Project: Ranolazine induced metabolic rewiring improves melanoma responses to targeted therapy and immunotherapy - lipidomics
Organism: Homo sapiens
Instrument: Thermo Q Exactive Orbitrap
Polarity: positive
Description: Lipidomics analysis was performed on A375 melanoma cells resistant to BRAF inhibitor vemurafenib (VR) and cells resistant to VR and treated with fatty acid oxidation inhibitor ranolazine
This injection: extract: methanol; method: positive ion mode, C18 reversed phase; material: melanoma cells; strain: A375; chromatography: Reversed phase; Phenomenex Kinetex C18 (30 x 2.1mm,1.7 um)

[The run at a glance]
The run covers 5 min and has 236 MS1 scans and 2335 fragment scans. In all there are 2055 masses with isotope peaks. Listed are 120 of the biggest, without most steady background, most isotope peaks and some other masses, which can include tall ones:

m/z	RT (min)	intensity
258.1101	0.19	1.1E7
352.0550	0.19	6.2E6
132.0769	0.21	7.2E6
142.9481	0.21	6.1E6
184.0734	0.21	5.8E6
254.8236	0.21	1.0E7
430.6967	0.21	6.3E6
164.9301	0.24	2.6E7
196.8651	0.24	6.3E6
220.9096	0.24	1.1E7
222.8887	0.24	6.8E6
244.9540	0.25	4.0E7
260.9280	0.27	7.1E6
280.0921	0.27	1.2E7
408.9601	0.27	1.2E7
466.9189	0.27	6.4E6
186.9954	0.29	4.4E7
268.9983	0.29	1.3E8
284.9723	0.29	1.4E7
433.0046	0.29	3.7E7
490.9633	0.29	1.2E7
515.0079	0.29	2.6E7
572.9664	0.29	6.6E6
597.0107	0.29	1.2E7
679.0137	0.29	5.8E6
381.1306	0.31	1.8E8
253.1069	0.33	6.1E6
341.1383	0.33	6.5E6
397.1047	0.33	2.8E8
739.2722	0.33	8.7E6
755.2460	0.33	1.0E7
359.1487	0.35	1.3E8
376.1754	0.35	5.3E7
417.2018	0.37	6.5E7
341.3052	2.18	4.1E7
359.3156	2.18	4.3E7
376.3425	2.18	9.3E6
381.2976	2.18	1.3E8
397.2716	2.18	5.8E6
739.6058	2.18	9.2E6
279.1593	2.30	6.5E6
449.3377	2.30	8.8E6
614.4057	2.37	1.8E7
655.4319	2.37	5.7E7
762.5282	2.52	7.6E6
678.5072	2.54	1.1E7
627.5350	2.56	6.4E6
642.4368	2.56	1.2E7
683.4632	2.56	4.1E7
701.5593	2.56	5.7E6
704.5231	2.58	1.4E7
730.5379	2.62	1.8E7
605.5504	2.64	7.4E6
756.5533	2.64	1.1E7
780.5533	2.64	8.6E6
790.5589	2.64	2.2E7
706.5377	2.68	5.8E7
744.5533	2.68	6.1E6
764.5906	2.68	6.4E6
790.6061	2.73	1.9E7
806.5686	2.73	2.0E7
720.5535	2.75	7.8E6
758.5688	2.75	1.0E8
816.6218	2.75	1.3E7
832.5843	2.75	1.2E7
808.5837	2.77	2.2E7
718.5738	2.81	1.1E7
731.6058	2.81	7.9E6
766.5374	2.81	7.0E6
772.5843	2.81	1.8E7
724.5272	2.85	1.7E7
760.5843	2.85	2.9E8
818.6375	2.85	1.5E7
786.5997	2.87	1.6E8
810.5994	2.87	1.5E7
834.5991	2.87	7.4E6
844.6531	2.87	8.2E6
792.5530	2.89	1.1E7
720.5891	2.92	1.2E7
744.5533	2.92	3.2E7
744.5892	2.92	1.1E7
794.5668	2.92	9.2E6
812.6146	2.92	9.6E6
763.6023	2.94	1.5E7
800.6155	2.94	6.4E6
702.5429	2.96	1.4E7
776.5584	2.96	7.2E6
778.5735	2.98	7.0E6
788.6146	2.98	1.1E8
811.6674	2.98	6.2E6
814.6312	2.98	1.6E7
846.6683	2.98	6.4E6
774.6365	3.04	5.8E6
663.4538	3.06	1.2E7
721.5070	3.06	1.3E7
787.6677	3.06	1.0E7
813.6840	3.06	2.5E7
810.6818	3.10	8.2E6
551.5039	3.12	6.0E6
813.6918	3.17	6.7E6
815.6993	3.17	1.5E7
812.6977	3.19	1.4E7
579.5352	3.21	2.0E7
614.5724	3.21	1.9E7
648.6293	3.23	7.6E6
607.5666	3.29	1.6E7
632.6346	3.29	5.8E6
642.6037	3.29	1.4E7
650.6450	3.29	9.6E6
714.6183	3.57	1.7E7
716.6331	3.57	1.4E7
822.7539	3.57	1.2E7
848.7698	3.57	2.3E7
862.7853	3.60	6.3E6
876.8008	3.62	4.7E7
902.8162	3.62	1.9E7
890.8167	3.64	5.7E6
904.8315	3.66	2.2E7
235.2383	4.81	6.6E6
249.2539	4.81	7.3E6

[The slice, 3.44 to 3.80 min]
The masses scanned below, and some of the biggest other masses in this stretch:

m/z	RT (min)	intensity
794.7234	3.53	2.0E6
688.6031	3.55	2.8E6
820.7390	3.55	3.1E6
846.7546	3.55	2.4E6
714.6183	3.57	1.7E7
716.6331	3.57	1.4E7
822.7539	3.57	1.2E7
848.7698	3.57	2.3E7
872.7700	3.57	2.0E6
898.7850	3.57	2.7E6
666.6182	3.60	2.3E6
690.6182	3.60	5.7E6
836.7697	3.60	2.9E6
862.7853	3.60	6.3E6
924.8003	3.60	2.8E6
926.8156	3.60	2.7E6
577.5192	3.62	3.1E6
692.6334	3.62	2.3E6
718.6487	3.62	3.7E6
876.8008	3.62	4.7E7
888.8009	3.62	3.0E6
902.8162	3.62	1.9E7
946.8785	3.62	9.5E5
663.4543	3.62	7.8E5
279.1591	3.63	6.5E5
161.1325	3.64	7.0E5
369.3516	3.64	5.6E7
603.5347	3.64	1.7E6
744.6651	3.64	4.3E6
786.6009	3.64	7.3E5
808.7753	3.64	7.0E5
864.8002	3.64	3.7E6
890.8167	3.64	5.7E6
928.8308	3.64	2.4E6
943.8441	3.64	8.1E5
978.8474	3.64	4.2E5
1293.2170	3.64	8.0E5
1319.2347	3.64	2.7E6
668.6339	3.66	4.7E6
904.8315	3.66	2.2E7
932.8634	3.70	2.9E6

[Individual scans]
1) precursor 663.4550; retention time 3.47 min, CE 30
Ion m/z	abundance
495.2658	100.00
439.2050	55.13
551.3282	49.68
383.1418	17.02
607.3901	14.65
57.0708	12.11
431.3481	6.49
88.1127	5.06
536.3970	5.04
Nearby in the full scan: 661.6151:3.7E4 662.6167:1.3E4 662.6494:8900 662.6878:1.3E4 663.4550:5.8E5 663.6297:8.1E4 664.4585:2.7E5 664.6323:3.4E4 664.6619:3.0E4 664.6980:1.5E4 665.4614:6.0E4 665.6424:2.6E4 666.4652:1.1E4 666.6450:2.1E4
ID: [M+H]+ of Tris(2,4-di-tert-butylphenyl)phosphate (C42H63O4P); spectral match. CC(C)(C)c1ccc(OP(=O)(Oc2ccc(C(C)(C)C)cc2C(C)(C)C)Oc2ccc(C(C)(C)C)cc2C(C)(C)C)c(C(C)(C)C)c1.
Assigned peaks:
  383.1418 C22H24O4P+
  439.2050 C26H32O4P+

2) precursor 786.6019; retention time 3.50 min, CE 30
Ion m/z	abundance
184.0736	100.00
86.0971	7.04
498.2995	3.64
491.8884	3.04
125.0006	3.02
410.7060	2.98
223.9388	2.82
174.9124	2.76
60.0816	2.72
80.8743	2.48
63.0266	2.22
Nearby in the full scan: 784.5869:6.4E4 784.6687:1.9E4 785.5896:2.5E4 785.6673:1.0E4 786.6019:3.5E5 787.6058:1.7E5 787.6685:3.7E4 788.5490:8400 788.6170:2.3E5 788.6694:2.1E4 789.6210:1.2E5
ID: Level 3: PC 36:2 | C44H84NO8P | [M+H]+.
Assigned peaks:
  86.0971 C5H12N+
  184.0736 C5H15NO4P+

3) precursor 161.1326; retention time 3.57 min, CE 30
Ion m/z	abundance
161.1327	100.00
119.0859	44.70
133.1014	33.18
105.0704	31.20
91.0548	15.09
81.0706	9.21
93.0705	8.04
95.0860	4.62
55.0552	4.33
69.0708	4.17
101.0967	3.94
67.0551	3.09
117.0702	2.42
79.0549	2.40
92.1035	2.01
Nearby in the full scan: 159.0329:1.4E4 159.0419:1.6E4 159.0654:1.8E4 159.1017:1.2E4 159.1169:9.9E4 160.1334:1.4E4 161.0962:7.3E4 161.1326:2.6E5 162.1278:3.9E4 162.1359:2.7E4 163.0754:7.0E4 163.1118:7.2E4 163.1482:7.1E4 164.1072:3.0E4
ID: Ion formula C12H17+; adduct and structure open. Possibly formed in the source.
Assigned peaks:
  55.0552 C4H7+
  67.0551 C5H7+
  69.0708 C5H9+
  79.0549 C6H7+
  81.0706 C6H9+
  91.0548 C7H7+
  93.0705 C7H9+
  95.0860 C7H11+
  105.0704 C8H9+
  117.0702 C9H9+
  119.0859 C9H11+
  133.1014 C10H13+
  161.1327 C12H17+ precursor

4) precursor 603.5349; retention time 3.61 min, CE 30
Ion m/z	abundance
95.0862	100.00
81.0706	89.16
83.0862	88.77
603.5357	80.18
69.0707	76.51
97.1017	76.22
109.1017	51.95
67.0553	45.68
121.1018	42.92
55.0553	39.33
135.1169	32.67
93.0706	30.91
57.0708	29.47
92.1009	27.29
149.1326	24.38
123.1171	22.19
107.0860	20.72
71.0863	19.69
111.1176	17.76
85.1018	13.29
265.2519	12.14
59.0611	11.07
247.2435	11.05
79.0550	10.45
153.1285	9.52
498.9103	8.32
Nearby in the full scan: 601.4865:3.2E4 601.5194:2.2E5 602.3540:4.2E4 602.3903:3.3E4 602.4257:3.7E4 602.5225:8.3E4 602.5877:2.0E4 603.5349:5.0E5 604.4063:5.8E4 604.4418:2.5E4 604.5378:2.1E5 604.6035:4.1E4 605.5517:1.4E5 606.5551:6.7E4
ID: Likely formula C39H72O5 ([M+H-H2O]+, ion C39H71O4+). Class: Glycerolipids.
Assigned peaks:
  55.0553 C4H7+
  57.0708 C4H9+
  67.0553 C5H7+
  69.0707 C5H9+
  71.0863 C5H11+
  79.0550 C6H7+
  81.0706 C6H9+
  83.0862 C6H11+
  85.1018 C6H13+
  93.0706 C7H9+
  95.0862 C7H11+
  97.1017 C7H13+
  107.0860 C8H11+
  109.1017 C8H13+
  111.1176 C8H15+
  121.1018 C9H13+
  123.1171 C9H15+
  135.1169 C10H15+
  149.1326 C11H17+
  153.1285 C10H17O+
  247.2435 C18H31+
  603.5357 C39H71O4+ precursor

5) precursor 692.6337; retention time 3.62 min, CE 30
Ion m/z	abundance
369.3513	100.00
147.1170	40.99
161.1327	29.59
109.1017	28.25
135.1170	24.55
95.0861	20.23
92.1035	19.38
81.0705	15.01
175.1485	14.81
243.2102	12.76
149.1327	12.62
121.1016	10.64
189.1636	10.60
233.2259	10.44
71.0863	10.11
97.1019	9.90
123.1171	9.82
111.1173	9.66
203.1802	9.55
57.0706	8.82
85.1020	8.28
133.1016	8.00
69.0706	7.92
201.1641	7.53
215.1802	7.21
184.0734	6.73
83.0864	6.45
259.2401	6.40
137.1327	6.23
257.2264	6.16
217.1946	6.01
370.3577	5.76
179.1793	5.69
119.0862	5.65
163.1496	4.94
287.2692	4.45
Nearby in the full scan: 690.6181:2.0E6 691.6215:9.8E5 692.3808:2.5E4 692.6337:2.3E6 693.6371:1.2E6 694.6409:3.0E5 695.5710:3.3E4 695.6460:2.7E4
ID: Lipid: CE 20:3 (C47H78O2, [M+NH4]+). Double-bond position and branching are not determined.
Assigned peaks:
  57.0706 C4H9+
  69.0706 C5H9+
  71.0863 C5H11+
  81.0705 C6H9+
  83.0864 C6H11+
  85.1020 C6H13+
  95.0861 C7H11+
  97.1019 C7H13+
  109.1017 C8H13+
  111.1173 C8H15+
  119.0862 C9H11+
  121.1016 C9H13+
  123.1171 C9H15+
  133.1016 C10H13+
  135.1170 C10H15+
  137.1327 C10H17+
  147.1170 C11H15+
  149.1327 C11H17+
  161.1327 C12H17+
  163.1496 C12H19+
  175.1485 C13H19+
  201.1641 C15H21+
  203.1802 C15H23+
  215.1802 C16H23+

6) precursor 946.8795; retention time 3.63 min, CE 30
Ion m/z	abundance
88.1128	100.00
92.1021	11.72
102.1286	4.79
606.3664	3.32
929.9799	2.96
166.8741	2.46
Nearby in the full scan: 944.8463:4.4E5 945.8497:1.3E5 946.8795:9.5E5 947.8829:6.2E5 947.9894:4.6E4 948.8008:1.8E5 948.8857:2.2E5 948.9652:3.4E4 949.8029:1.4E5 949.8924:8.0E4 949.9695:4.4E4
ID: Ion formula C60H116NO6+; adduct and structure open. Class: Glycerolipids.

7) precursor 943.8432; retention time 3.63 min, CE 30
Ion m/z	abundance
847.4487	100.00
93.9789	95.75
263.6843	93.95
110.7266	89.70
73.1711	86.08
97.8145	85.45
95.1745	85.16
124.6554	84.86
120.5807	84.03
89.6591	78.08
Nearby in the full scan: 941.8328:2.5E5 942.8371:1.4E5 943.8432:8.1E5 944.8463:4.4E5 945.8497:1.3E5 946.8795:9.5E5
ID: Ion formula C59H111N2O6+; adduct and structure open. This ion alone may not settle the call. Much of the strong signal is not assigned to this ion.

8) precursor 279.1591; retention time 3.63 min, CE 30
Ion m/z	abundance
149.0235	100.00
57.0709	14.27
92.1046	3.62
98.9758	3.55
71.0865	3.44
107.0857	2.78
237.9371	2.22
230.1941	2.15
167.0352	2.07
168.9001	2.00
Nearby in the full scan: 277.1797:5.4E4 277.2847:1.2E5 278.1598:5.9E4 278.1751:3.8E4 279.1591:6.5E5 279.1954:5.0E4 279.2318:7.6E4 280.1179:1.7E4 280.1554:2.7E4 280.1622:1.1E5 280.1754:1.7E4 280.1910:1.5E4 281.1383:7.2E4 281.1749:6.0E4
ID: Ion formula C16H23O4+; adduct and structure open.
Assigned peaks:
  57.0709 C4H9+
  149.0235 C8H5O3+

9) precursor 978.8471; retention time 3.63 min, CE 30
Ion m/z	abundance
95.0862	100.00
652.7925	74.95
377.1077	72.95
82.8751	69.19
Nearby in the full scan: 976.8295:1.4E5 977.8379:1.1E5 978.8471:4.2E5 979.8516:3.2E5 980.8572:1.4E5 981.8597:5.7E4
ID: Likely formula C63H108O6 ([M+NH4]+, ion C63H112NO6+).

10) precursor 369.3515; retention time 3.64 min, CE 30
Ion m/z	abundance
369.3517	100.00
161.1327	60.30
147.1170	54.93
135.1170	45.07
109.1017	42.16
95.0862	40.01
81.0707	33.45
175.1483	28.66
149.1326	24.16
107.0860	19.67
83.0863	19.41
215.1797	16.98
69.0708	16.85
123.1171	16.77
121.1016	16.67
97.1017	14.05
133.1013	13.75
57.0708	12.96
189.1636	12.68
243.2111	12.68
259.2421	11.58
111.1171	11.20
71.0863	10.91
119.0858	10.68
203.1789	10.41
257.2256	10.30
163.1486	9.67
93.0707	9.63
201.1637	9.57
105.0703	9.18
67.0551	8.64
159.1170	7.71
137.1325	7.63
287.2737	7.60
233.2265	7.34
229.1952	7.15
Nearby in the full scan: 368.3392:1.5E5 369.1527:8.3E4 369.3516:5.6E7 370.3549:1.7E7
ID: Tentatively 5-beta-cholestan-3-beta,6-beta-diol, CC(C)CCCC(C)C1CCC2C3CC(O)C4CC(O)CCC4(C)C3CCC12C or a related isomer (C27H48O2, [M+H-2H2O]+). Class: Steroids and steroid derivatives.
Assigned peaks:
  57.0708 C4H9+
  67.0551 C5H7+
  69.0708 C5H9+
  71.0863 C5H11+
  81.0707 C6H9+
  83.0863 C6H11+
  93.0707 C7H9+
  95.0862 C7H11+
  97.1017 C7H13+
  105.0703 C8H9+
  107.0860 C8H11+
  109.1017 C8H13+
  111.1171 C8H15+
  119.0858 C9H11+
  121.1016 C9H13+
  123.1171 C9H15+
  133.1013 C10H13+
  135.1170 C10H15+
  137.1325 C10H17+
  147.1170 C11H15+
  149.1326 C11H17+
  159.1170 C12H15+
  161.1327 C12H17+
  163.1486 C12H19+
  175.1483 C13H19+
  215.1797 C16H23+
  243.2111 C18H27+
  369.3517 C27H45+ precursor

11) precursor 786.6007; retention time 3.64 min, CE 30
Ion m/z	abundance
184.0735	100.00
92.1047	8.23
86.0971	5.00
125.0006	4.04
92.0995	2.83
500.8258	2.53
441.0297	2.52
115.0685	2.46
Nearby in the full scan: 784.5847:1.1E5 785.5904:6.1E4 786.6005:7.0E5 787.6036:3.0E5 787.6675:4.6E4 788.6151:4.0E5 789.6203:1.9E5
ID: phosphatidylcholine; PC 36:2; C44H84NO8P; [M+H]+.
Assigned peaks:
  86.0971 C5H12N+
  125.0006 C2H6O4P+
  184.0735 C5H15NO4P+

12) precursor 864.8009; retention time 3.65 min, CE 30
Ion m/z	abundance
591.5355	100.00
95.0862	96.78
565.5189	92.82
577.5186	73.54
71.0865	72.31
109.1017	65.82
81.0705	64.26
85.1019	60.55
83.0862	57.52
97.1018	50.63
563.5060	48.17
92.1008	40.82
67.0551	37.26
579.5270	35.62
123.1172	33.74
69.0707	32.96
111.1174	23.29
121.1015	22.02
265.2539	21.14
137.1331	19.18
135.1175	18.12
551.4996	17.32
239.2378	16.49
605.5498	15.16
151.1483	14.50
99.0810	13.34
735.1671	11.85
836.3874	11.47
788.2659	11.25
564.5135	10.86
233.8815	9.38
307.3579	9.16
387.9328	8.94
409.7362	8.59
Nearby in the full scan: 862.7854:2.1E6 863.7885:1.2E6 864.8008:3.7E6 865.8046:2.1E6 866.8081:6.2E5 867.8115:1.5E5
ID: Ion formula C54H106NO6+; adduct and structure open. Class: Glycerolipids.
Assigned peaks:
  67.0551 C5H7+
  69.0707 C5H9+
  71.0865 C5H11+
  81.0705 C6H9+
  83.0862 C6H11+
  85.1019 C6H13+
  95.0862 C7H11+
  97.1018 C7H13+
  99.0810 C6H11O+
  109.1017 C8H13+
  111.1174 C8H15+
  121.1015 C9H13+
  123.1172 C9H15+
  135.1175 C10H15+
  137.1331 C10H17+
  151.1483 C11H19+
  239.2378 C16H31O+
  265.2539 C18H33O+
  563.5060 C36H67O4+

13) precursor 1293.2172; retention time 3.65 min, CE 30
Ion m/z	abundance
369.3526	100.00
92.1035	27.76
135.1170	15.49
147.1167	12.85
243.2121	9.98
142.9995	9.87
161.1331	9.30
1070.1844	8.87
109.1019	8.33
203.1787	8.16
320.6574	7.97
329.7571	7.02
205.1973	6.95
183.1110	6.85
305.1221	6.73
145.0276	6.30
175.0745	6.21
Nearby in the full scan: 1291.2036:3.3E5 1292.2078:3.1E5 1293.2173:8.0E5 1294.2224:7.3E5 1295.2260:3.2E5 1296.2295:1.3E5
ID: Small ions: 161.1331 C12H17+, 135.1170 C10H15+, 109.1019 C8H13+. No confident formula. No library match.

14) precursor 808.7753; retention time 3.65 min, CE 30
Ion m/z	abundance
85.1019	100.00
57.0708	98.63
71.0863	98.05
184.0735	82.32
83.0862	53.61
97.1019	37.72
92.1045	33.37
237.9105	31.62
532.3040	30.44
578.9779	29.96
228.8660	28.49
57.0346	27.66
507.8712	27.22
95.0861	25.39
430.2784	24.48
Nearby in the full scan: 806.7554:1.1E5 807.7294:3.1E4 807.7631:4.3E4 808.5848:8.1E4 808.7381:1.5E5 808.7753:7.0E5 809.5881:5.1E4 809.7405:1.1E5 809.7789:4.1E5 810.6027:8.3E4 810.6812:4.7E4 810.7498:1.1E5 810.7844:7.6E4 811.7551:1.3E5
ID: Small ions: 97.1019 C7H13+, 95.0861 C7H11+, 85.1019 C6H13+, 83.0862 C6H11+, 71.0863 C5H11+, 57.0708 C4H9+. No confident formula. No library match.

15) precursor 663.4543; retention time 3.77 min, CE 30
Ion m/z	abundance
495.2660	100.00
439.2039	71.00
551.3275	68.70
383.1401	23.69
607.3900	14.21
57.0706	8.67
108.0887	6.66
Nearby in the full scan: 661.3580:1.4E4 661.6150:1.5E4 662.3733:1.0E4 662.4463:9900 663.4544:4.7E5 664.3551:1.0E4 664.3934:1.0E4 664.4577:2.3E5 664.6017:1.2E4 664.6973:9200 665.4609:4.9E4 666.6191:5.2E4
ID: [M+H]+, C42H63O4P, CC(C)(C)c1ccc(OP(=O)(Oc2ccc(C(C)(C)C)cc2C(C)(C)C)Oc2ccc(C(C)(C)C)cc2C(C)(C)C)c(C(C)(C)C)c1, Tris(2,4-di-tert-butylphenyl)phosphate [level 2] Stereochemistry is not determined. Class: Organic acids and derivatives > Organic phosphoric acids and derivatives.
Assigned peaks:
  439.2039 C26H32O4P+

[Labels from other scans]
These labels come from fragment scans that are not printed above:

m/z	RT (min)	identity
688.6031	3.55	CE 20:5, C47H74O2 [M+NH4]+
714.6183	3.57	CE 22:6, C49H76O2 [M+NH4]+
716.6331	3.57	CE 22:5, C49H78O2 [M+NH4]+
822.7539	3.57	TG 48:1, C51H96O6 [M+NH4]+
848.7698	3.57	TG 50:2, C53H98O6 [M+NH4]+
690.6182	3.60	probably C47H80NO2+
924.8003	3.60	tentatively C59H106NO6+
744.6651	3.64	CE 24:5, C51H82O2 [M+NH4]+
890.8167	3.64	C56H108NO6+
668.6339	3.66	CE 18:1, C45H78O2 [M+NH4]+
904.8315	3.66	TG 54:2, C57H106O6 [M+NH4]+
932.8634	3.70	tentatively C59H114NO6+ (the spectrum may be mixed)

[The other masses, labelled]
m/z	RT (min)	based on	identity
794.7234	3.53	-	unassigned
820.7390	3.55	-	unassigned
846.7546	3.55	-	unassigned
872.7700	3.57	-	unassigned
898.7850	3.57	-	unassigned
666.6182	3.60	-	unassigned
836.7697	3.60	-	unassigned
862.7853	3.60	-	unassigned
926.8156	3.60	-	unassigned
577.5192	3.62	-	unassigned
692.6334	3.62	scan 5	CE 20:3, C47H78O2 [M+NH4]+
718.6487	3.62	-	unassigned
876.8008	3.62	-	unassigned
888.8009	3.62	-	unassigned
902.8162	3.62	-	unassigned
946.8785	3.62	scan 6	C60H116NO6+
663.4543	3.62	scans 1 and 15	putatively Tris(2,4-di-tert-butylphenyl)phosphate, C42H63O4P [M+H]+, usually a lab contaminant
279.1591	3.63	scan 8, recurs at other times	C16H23O4+ (perhaps background, or a peak's tail)
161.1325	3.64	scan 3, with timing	C12H17+, probably an in-source fragment of the molecule that gives 692.6334 (CE 20:3)
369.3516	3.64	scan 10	tentatively 5-beta-cholestan-3-beta,6-beta-diol or an isomer, C27H48O2 [M+H-2H2O]+
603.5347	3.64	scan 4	probably C39H72O5 [M+H-H2O]+
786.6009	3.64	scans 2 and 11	PC 36:2, C44H84NO8P [M+H]+
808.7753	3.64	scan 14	unassigned
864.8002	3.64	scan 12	C54H106NO6+
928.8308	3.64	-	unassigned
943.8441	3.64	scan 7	probably C59H111N2O6+ (the spectrum may be mixed)
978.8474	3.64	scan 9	probably C63H108O6 [M+NH4]+
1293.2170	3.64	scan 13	unassigned
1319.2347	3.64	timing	probably [2M+NH4]+ of the molecule that gives 668.6339 (CE 18:1)

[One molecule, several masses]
- At 3.62 min, 2 masses probably come from one molecule, CE 20:3 (C47H78O2): 692.6334 [M+NH4]+ and 161.1325 fragment.
- At 3.66 min, 2 masses probably come from one molecule, CE 18:1 (C45H78O2): 668.6339 [M+NH4]+ and 1319.2347 [2M+NH4]+.